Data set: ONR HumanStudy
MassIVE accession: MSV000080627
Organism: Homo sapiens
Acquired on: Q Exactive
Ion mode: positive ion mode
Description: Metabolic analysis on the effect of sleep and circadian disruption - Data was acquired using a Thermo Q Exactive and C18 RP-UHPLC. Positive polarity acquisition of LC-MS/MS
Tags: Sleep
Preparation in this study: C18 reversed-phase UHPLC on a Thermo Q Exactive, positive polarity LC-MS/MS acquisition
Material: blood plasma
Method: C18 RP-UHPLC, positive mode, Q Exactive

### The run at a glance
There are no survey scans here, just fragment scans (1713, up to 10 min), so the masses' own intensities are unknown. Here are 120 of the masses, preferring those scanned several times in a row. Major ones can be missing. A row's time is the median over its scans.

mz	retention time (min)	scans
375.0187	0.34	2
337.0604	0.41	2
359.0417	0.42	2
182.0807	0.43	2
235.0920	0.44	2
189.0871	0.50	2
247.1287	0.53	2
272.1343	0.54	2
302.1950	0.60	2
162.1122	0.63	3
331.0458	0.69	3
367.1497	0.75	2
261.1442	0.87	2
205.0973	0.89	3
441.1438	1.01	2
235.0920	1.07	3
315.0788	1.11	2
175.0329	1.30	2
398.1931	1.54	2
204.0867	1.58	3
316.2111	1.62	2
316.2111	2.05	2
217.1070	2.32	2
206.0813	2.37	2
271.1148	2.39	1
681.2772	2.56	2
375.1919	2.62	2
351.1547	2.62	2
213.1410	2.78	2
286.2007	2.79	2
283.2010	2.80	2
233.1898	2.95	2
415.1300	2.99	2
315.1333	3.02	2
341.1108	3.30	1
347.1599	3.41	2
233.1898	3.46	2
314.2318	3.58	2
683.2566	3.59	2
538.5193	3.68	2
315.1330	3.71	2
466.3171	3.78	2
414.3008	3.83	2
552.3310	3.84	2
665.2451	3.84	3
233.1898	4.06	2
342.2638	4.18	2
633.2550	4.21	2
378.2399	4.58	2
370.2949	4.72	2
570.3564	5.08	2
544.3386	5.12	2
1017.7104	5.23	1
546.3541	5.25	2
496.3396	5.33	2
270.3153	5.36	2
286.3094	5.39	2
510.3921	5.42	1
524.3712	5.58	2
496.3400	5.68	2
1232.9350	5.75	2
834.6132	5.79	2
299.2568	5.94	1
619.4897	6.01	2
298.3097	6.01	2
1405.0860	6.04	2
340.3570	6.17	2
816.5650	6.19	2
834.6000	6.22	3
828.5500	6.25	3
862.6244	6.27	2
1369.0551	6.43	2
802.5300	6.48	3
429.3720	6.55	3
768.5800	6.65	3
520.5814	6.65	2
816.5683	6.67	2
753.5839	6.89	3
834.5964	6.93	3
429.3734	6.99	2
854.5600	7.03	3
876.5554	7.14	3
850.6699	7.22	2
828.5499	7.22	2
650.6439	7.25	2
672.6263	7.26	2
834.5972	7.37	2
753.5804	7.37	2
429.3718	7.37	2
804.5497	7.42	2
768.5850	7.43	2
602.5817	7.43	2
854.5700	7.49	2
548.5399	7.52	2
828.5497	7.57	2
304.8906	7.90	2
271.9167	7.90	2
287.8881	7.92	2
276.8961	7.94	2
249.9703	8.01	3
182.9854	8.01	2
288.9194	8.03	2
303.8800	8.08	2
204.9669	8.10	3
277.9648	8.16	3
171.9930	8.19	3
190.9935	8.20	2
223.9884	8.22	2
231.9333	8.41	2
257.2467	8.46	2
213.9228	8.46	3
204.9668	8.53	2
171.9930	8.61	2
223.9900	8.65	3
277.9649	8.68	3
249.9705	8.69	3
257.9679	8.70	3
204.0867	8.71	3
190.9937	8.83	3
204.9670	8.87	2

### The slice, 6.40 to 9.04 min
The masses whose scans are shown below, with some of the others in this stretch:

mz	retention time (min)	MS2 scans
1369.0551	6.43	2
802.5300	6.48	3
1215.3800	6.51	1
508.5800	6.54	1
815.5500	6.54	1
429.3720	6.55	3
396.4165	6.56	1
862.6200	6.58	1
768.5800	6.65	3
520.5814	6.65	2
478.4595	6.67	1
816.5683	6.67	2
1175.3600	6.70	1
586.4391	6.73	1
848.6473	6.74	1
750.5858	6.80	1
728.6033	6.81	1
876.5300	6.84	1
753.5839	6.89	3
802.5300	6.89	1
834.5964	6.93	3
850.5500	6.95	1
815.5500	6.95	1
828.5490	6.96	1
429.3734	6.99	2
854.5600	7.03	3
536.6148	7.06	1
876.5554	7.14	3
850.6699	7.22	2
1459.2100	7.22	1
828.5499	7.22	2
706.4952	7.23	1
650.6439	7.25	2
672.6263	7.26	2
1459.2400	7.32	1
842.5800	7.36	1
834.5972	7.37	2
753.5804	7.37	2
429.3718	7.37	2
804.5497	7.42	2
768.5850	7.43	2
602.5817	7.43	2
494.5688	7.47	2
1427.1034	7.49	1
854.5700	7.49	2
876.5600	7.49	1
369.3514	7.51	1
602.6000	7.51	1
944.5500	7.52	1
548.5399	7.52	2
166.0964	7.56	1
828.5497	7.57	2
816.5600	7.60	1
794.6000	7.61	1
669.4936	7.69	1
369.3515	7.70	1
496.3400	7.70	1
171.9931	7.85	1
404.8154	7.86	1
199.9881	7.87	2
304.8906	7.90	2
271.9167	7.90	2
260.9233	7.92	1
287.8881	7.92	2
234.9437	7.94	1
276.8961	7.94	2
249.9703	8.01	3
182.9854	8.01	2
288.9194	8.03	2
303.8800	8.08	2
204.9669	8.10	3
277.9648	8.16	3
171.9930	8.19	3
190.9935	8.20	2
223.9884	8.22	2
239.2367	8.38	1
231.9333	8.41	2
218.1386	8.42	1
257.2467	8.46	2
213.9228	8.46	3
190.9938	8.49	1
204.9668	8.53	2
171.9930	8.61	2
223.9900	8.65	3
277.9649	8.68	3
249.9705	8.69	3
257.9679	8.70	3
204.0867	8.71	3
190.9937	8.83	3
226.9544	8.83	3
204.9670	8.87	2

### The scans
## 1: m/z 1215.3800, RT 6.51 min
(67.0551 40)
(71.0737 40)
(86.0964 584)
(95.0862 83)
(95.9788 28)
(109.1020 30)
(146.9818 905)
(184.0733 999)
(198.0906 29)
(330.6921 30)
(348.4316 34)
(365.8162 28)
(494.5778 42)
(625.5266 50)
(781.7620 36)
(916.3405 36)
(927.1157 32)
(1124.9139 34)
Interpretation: By mass alone: 95.0862 C7H11+, 86.0964 C5H12N+.

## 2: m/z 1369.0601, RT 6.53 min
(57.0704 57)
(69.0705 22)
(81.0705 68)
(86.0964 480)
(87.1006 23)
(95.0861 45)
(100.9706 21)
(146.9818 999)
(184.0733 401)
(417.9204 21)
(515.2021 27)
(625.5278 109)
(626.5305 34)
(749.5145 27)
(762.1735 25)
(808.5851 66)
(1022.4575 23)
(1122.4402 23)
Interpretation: By mass alone: 86.0964 C5H12N+, 81.0705 C6H9+, 57.0704 C4H9+.

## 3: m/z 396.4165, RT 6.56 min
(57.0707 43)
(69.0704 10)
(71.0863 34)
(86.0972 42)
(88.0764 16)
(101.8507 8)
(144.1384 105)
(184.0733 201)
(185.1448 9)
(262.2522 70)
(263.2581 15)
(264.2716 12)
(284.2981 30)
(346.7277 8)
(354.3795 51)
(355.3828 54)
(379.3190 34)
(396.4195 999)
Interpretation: By mass alone: 144.1384 C8H18NO+, 88.0764 C4H10NO+, 86.0972 C5H12N+, 71.0863 C5H11+, 57.0707 C4H9+.

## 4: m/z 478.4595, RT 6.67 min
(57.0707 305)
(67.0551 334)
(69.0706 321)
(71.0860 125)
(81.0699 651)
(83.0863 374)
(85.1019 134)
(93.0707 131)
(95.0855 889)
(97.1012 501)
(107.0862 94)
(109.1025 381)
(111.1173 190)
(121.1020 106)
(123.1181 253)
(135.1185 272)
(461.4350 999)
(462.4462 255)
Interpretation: Neutral losses: NH3 to 461.4350. Ranked ion formulas (unconfirmed): C31H60NO2+, score 0.58. Assuming C31H60NO2+: fragment formulas: 461.4350 C31H57O2+, 121.1020 C9H13+, 111.1173 C8H15+, 107.0862 C8H11+, 97.1012 C7H13+, 95.0855 C7H11+, 93.0707 C7H9+, 85.1019 C6H13+, 83.0863 C6H11+, 81.0699 C6H9+, 71.0860 C5H11+, 69.0706 C5H9+, 67.0551 C5H7+, 57.0707 C4H9+.

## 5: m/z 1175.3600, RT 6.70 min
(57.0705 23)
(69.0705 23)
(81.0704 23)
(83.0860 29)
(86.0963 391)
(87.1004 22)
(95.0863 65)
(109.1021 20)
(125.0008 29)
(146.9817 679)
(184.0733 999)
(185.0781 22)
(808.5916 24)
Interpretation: By mass alone: 95.0863 C7H11+, 86.0963 C5H12N+.

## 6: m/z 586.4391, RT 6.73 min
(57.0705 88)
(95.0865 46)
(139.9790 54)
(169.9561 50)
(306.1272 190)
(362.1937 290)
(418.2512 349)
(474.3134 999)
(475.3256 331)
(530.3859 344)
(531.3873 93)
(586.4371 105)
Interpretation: Best ion formula, uncertain: C36H61NO3P+.
Peaks: 586.4371 precursor; 530.3859 C33H55O3P+•; 474.3134 C28H45NO3P+; 418.2512 C24H37NO3P+; 57.0705 C4H9+

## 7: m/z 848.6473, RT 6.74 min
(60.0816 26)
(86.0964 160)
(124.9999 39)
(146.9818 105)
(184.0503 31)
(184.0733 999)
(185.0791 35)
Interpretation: Ion C50H91NO7P+, likely [M+H]+ of C50H90NO7P; structure open.
Peaks: 184.0733 C5H15NO4P+; 86.0964 C5H12N+

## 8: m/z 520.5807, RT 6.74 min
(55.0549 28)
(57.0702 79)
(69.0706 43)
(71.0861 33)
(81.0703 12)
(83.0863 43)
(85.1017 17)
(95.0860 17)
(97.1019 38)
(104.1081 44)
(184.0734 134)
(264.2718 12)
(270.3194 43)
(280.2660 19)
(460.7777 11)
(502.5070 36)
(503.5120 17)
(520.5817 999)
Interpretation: By mass alone: 97.1019 C7H13+, 95.0860 C7H11+, 85.1017 C6H13+, 83.0863 C6H11+, 81.0703 C6H9+, 71.0861 C5H11+, 69.0706 C5H9+, 57.0702 C4H9+, 55.0549 C4H7+.

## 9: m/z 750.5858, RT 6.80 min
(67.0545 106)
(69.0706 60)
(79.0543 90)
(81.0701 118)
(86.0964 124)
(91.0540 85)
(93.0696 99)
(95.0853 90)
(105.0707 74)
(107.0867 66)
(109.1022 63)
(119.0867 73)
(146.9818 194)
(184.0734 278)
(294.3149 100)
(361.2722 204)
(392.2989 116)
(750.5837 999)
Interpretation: By mass alone: 105.0707 C8H9+, 95.0853 C7H11+, 93.0696 C7H9+, 91.0540 C7H7+, 86.0964 C5H12N+, 81.0701 C6H9+, 79.0543 C6H7+, 69.0706 C5H9+, 67.0545 C5H7+. Possible markers: 91.0540 (benzyl or tropylium).

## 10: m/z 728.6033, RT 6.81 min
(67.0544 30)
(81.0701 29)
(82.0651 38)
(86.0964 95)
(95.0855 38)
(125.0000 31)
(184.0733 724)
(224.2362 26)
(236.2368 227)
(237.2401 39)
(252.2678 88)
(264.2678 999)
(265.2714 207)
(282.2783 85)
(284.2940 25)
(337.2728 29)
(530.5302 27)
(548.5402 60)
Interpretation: [M+H]+ of HexCer 18:1;O2/18:0, C42H81NO8 (rule-based lipid annotation).
Peaks: 548.5402 C36H70NO2+; 282.2783 C18H36NO+; 264.2678 C18H34N+; 252.2678 C17H34N+; 236.2368 C16H30N+

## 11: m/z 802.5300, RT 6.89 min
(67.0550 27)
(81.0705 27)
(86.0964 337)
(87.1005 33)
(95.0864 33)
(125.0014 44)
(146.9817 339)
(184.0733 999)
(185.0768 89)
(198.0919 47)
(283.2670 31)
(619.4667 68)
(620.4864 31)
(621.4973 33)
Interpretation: Ion formula C44H78NNaO8P+; adduct and structure open. Likely class: Glycerophospholipids.
Peaks: 198.0919 C13H12NO+; 146.9817 C2H5NaO4P+; 86.0964 C5H12N+

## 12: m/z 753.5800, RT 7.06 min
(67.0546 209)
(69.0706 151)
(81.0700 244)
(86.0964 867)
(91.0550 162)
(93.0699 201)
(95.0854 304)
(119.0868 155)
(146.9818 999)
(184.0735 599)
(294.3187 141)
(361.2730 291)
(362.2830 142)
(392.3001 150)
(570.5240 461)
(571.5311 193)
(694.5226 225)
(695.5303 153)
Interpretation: By mass alone: 95.0854 C7H11+, 93.0699 C7H9+, 91.0550 C7H7+, 86.0964 C5H12N+, 81.0700 C6H9+, 69.0706 C5H9+, 67.0546 C5H7+. Possible markers: 91.0550 (benzyl or tropylium).

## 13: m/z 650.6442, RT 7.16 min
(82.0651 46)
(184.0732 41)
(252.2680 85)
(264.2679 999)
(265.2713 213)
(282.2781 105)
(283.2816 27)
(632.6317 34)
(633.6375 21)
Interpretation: Lipid: Cer 18:1;O2/24:0 (C42H83NO3, [M+H]+).
Peaks: 282.2781 C18H36NO+; 264.2679 C18H34N+; 252.2680 C17H34N+; 82.0651 C5H8N+

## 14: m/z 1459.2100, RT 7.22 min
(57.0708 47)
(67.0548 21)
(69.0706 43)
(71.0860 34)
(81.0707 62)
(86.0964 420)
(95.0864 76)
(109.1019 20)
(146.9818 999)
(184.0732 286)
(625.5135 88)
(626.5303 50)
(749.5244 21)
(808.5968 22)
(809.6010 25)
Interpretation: By mass alone: 95.0864 C7H11+, 86.0964 C5H12N+, 81.0707 C6H9+.

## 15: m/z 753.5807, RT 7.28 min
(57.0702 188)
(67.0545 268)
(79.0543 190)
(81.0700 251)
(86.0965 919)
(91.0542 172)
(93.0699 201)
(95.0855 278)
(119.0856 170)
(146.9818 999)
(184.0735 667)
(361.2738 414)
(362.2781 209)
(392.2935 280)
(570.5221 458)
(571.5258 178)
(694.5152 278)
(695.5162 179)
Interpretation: By mass alone: 119.0856 C9H11+, 95.0855 C7H11+, 93.0699 C7H9+, 91.0542 C7H7+, 86.0965 C5H12N+, 81.0700 C6H9+, 79.0543 C6H7+, 67.0545 C5H7+, 57.0702 C4H9+. Possible markers: 91.0542 (benzyl or tropylium).

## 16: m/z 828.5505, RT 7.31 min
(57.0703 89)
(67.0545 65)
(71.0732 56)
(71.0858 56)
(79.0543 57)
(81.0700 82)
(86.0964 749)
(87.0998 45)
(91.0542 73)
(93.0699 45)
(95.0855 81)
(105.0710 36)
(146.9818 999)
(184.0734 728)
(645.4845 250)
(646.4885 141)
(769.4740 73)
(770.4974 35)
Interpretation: Ion C46H80NNaO8P+, likely [M+Na]+ of C46H80NO8P; structure open. Likely class: Glycerophospholipids.
Peaks: 769.4740 C43H71NaO8P+ (loss of C3H9N); 146.9818 C2H5NaO4P+; 95.0855 C7H11+; 93.0699 C7H9+; 91.0542 C7H7+; 86.0964 C5H12N+; 81.0700 C6H9+; 79.0543 C6H7+; 71.0858 C5H11+; 67.0545 C5H7+; 57.0703 C4H9+

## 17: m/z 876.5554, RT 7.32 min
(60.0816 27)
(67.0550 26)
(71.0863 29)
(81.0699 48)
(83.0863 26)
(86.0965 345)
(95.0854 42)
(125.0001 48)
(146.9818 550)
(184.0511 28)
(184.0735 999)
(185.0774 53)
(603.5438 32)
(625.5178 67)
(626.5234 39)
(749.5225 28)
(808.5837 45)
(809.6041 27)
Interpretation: Best ion formula, uncertain: C50H80NNaO8P+. Another ion of the same compound would help confirm this.
Peaks: 146.9818 C2H5NaO4P+; 95.0854 C7H11+; 86.0965 C5H12N+; 81.0699 C6H9+

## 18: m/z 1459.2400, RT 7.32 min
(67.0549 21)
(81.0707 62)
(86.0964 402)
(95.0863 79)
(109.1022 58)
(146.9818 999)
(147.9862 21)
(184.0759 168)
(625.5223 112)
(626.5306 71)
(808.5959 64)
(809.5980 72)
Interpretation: By mass alone: 95.0863 C7H11+, 86.0964 C5H12N+, 81.0707 C6H9+.

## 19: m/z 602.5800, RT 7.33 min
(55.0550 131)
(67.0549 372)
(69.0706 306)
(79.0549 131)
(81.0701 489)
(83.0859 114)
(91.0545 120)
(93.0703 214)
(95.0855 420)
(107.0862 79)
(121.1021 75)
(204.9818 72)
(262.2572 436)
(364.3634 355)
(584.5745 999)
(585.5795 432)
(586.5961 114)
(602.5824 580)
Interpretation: By mass alone: 107.0862 C8H11+, 95.0855 C7H11+, 93.0703 C7H9+, 91.0545 C7H7+, 83.0859 C6H11+, 81.0701 C6H9+, 79.0549 C6H7+, 69.0706 C5H9+, 67.0549 C5H7+, 55.0550 C4H7+.

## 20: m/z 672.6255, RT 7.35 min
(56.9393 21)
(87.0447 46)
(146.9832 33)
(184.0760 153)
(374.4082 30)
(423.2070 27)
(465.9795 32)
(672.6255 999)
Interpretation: Appears at about the same time as scan 13, and together they fit one molecule, C42H83NO3, as [M+H]+ there and [M+Na]+ here. Without that clue: By mass alone: 87.0447 C4H7O2+. Ranked ion formulas (unconfirmed): C44H82NO3+, score 0.18.

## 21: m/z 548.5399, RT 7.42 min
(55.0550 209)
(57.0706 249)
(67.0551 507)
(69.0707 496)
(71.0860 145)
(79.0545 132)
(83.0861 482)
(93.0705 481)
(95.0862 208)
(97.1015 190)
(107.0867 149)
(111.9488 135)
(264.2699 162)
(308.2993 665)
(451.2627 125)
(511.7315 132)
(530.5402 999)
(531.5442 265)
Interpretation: By mass alone: 97.1015 C7H13+, 95.0862 C7H11+, 93.0705 C7H9+, 83.0861 C6H11+, 79.0545 C6H7+, 71.0860 C5H11+, 69.0707 C5H9+, 67.0551 C5H7+, 57.0706 C4H9+, 55.0550 C4H7+.

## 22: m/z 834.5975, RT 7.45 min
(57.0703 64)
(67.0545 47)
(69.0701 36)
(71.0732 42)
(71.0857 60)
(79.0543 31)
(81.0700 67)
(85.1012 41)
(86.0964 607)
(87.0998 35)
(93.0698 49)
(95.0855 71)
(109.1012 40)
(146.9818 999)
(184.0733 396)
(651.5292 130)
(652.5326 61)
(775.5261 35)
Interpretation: Ion C46H86NNaO8P+, likely [M+Na]+ of C46H86NO8P; structure open. Likely class: Glycerophospholipids.
Peaks: 146.9818 C2H5NaO4P+; 95.0855 C7H11+; 93.0698 C7H9+; 86.0964 C5H12N+; 85.1012 C6H13+; 81.0700 C6H9+; 71.0857 C5H11+; 67.0545 C5H7+; 57.0703 C4H9+

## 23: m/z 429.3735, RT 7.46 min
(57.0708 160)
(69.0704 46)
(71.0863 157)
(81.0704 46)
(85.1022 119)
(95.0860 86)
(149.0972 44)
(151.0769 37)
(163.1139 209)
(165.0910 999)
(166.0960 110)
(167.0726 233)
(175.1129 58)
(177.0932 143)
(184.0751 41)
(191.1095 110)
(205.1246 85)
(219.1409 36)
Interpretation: Ranked ion formulas (unconfirmed): C29H49O2+, score 0.56. Assuming C29H49O2+: assigned ions: 165.0910 C10H13O2+, 95.0860 C7H11+, 81.0704 C6H9+, 71.0863 C5H11+, 69.0704 C5H9+, 57.0708 C4H9+.

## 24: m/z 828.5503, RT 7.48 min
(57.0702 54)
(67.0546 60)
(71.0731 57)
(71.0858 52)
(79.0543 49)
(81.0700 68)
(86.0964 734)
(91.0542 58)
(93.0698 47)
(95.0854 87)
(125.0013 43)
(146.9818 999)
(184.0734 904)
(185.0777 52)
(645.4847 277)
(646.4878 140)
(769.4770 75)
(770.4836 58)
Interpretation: Best ion formula, uncertain: C46H80NNaO8P+. Likely class: Glycerophospholipids.
Peaks: 769.4770 C43H71NaO8P+ (loss of C3H9N); 146.9818 C2H5NaO4P+; 95.0854 C7H11+; 93.0698 C7H9+; 91.0542 C7H7+; 86.0964 C5H12N+; 81.0700 C6H9+; 79.0543 C6H7+; 71.0858 C5H11+; 67.0546 C5H7+; 57.0702 C4H9+

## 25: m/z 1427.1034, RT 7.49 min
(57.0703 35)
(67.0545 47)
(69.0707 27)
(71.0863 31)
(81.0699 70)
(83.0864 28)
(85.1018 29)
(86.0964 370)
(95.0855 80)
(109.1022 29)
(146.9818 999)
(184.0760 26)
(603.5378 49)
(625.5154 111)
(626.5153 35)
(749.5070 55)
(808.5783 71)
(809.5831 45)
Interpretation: By mass alone: 95.0855 C7H11+, 86.0964 C5H12N+, 81.0699 C6H9+.

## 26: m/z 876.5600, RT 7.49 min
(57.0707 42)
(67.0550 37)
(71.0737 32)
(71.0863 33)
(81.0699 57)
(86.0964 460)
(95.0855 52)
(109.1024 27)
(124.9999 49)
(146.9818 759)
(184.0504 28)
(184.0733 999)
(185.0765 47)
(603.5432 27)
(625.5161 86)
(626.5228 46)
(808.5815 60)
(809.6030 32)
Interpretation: By mass alone: 95.0855 C7H11+, 86.0964 C5H12N+, 81.0699 C6H9+.

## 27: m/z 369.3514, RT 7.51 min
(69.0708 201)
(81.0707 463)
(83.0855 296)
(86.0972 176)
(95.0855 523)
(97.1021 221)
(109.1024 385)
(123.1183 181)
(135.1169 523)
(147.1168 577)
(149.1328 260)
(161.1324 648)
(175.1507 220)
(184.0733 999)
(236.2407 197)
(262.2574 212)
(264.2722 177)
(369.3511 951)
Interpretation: By mass alone: 161.1324 C12H17+, 149.1328 C11H17+, 147.1168 C11H15+, 135.1169 C10H15+, 97.1021 C7H13+, 95.0855 C7H11+, 86.0972 C5H12N+, 83.0855 C6H11+, 81.0707 C6H9+, 69.0708 C5H9+.

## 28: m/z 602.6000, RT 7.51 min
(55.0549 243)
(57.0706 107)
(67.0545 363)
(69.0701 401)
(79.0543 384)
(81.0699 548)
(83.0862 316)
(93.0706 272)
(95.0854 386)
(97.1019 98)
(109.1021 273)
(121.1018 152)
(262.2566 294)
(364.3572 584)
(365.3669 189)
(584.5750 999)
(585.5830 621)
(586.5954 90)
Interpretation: By mass alone: 121.1018 C9H13+, 97.1019 C7H13+, 95.0854 C7H11+, 93.0706 C7H9+, 83.0862 C6H11+, 81.0699 C6H9+, 79.0543 C6H7+, 69.0701 C5H9+, 67.0545 C5H7+, 57.0706 C4H9+, 55.0549 C4H7+.

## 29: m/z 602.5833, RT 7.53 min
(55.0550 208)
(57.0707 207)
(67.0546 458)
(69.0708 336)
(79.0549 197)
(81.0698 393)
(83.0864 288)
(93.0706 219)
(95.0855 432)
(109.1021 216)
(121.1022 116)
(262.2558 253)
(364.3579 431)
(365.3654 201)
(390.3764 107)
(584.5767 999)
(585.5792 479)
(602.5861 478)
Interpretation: By mass alone: 95.0855 C7H11+, 93.0706 C7H9+, 83.0864 C6H11+, 81.0698 C6H9+, 79.0549 C6H7+, 69.0708 C5H9+, 67.0546 C5H7+, 57.0707 C4H9+, 55.0550 C4H7+.

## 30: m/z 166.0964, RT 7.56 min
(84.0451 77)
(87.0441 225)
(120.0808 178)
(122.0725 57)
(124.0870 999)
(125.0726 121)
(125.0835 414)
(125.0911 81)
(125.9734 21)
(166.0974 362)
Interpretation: Ion C8H12N3O+, likely [M+H]+ of C8H11N3O; structure open.
Ranked candidates for C8H11N3O [M+H]+: 0.09 N-(2,5-dimethylpyrimidin-4-yl)acetamide, CC(=O)Nc1nc(C)ncc1C (in silico); 0.04 CC(=O)Nc1cnc(C)nc1C (in silico); 0.04 CC(=O)Nc1nc(C)cnc1C (in silico); 0.83 something else
Peaks: 166.0974 precursor; 124.0870 C6H10N3+ (loss of C2H2O); 84.0451 C4H6NO+ (loss of C4H6N2)

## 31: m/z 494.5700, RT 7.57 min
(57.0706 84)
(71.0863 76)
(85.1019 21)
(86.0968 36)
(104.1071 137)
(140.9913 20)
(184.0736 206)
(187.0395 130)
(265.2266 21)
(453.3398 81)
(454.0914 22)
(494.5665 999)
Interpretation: By mass alone: 104.1071 C5H14NO+, 86.0968 C5H12N+, 85.1019 C6H13+, 71.0863 C5H11+, 57.0706 C4H9+. Possible markers: 104.1071 (choline).

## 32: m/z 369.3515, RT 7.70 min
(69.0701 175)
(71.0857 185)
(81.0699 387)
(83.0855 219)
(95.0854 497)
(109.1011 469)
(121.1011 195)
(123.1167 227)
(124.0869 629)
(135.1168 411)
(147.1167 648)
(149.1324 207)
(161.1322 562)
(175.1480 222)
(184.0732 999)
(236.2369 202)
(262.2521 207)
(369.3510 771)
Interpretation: By mass alone: 161.1322 C12H17+, 149.1324 C11H17+, 147.1167 C11H15+, 135.1168 C10H15+, 123.1167 C9H15+, 121.1011 C9H13+, 109.1011 C8H13+, 95.0854 C7H11+, 83.0855 C6H11+, 81.0699 C6H9+, 71.0857 C5H11+, 69.0701 C5H9+.

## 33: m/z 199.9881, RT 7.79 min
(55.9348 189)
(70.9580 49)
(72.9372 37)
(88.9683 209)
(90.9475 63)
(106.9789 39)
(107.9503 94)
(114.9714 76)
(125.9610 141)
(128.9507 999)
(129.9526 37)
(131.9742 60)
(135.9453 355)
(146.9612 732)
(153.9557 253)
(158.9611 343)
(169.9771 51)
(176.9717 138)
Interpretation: Reads as inorganic or metal-containing ion.

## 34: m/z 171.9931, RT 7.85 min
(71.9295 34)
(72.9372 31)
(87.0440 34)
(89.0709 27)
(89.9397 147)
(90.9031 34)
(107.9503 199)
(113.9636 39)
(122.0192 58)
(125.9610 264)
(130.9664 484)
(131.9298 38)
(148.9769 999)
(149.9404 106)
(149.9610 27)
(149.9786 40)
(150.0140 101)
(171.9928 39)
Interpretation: Reads as inorganic or metal-containing ion.

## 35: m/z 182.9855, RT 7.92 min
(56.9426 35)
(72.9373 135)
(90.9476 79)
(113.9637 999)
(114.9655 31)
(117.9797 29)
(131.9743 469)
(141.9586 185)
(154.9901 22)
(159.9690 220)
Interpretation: Reads as inorganic or metal-containing ion.

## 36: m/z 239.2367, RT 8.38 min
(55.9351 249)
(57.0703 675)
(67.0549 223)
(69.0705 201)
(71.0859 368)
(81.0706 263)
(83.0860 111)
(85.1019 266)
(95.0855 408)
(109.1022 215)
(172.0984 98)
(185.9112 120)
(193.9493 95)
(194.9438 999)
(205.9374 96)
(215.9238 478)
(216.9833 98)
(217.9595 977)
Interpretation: Ion formula C16H31O+; adduct and structure open. Much of the strong signal is not assigned to this ion.

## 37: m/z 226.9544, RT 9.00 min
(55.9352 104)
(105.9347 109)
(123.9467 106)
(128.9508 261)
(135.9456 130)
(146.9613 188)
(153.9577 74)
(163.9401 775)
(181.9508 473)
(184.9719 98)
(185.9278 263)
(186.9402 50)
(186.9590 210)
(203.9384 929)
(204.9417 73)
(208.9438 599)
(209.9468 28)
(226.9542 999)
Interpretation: Reads as salt cluster ion.

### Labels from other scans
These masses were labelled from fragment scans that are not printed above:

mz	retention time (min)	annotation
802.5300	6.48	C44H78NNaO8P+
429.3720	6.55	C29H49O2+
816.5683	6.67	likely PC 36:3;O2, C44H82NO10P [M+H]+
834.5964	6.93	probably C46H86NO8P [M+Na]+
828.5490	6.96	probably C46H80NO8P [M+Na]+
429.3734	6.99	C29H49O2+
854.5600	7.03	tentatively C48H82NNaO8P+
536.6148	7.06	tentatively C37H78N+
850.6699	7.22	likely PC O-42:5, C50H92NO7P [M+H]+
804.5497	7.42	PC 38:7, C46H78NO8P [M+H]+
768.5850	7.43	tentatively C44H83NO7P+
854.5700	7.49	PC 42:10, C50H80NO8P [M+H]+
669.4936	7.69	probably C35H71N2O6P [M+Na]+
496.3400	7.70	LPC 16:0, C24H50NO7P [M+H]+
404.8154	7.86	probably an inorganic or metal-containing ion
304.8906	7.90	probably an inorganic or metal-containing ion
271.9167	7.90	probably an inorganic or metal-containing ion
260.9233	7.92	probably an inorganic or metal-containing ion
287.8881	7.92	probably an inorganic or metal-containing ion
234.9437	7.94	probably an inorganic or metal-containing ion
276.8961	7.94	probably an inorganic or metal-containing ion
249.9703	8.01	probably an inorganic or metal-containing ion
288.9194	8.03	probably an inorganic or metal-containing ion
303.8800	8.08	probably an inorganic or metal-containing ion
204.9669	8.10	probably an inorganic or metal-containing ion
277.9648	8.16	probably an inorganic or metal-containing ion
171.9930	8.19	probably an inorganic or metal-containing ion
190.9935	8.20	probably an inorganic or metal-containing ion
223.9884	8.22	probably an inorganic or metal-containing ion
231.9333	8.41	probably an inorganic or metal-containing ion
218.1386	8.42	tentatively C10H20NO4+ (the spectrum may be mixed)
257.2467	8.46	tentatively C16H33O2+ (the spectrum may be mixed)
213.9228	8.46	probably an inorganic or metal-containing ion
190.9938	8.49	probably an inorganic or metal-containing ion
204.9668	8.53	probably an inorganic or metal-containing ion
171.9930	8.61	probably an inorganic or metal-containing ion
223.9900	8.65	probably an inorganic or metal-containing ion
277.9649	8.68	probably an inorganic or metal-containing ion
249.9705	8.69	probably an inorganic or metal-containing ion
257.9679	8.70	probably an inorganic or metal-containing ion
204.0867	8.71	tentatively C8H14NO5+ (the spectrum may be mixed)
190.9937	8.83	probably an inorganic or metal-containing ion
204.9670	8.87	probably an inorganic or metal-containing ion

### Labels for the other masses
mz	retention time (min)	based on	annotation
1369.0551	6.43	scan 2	unknown
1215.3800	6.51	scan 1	unknown
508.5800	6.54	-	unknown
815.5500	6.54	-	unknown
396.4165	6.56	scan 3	unknown
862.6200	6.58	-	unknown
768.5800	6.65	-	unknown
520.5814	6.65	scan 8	unknown
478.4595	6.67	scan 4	unknown
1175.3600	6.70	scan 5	unknown
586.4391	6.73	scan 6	tentatively C36H61NO3P+
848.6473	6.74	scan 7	probably C50H90NO7P [M+H]+
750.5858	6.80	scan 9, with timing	probably [M+Na]+ of the molecule that gives 728.6033 (HexCer 18:1;O2/18:0)
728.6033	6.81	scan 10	HexCer 18:1;O2/18:0, C42H81NO8 [M+H]+
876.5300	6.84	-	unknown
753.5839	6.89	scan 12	unknown
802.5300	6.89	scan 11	C44H78NNaO8P+
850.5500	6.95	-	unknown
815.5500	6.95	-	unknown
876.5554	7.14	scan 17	tentatively C50H80NNaO8P+
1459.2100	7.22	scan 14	unknown
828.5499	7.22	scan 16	probably C46H80NO8P [M+Na]+
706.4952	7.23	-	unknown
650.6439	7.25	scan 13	Cer 18:1;O2/24:0, C42H83NO3 [M+H]+
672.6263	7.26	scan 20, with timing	probably [M+Na]+ of the molecule that gives 650.6439 (Cer 18:1;O2/24:0)
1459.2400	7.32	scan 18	unknown
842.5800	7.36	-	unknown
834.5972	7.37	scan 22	probably C46H86NO8P [M+Na]+
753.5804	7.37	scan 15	unknown
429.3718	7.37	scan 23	unknown
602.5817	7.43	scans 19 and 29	unknown
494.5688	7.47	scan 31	unknown
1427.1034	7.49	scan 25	unknown
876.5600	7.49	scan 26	unknown
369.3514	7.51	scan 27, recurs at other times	unknown (perhaps background, or a peak's tail)
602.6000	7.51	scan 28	unknown
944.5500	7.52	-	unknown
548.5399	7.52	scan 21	unknown
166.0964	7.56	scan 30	probably C8H11N3O [M+H]+
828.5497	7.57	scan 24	tentatively C46H80NNaO8P+
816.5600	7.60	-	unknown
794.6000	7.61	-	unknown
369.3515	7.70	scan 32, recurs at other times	unknown (perhaps background, or a peak's tail)
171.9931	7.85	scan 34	probably an inorganic or metal-containing ion
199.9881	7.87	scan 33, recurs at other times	probably an inorganic or metal-containing ion (perhaps background, or a peak's tail)
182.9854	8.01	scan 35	probably an inorganic or metal-containing ion
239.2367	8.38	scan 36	probably C16H31O+ (the spectrum may be mixed)
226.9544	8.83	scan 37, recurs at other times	probably a salt cluster ion (perhaps background, or a peak's tail)

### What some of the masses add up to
- At 6.81 min, 2 masses probably come from one molecule, HexCer 18:1;O2/18:0 (C42H81NO8): 728.6033 [M+H]+ and 750.5858 [M+Na]+.
- At 7.25 min, 2 masses probably come from one molecule, Cer 18:1;O2/24:0 (C42H83NO3): 650.6439 [M+H]+ and 672.6263 [M+Na]+.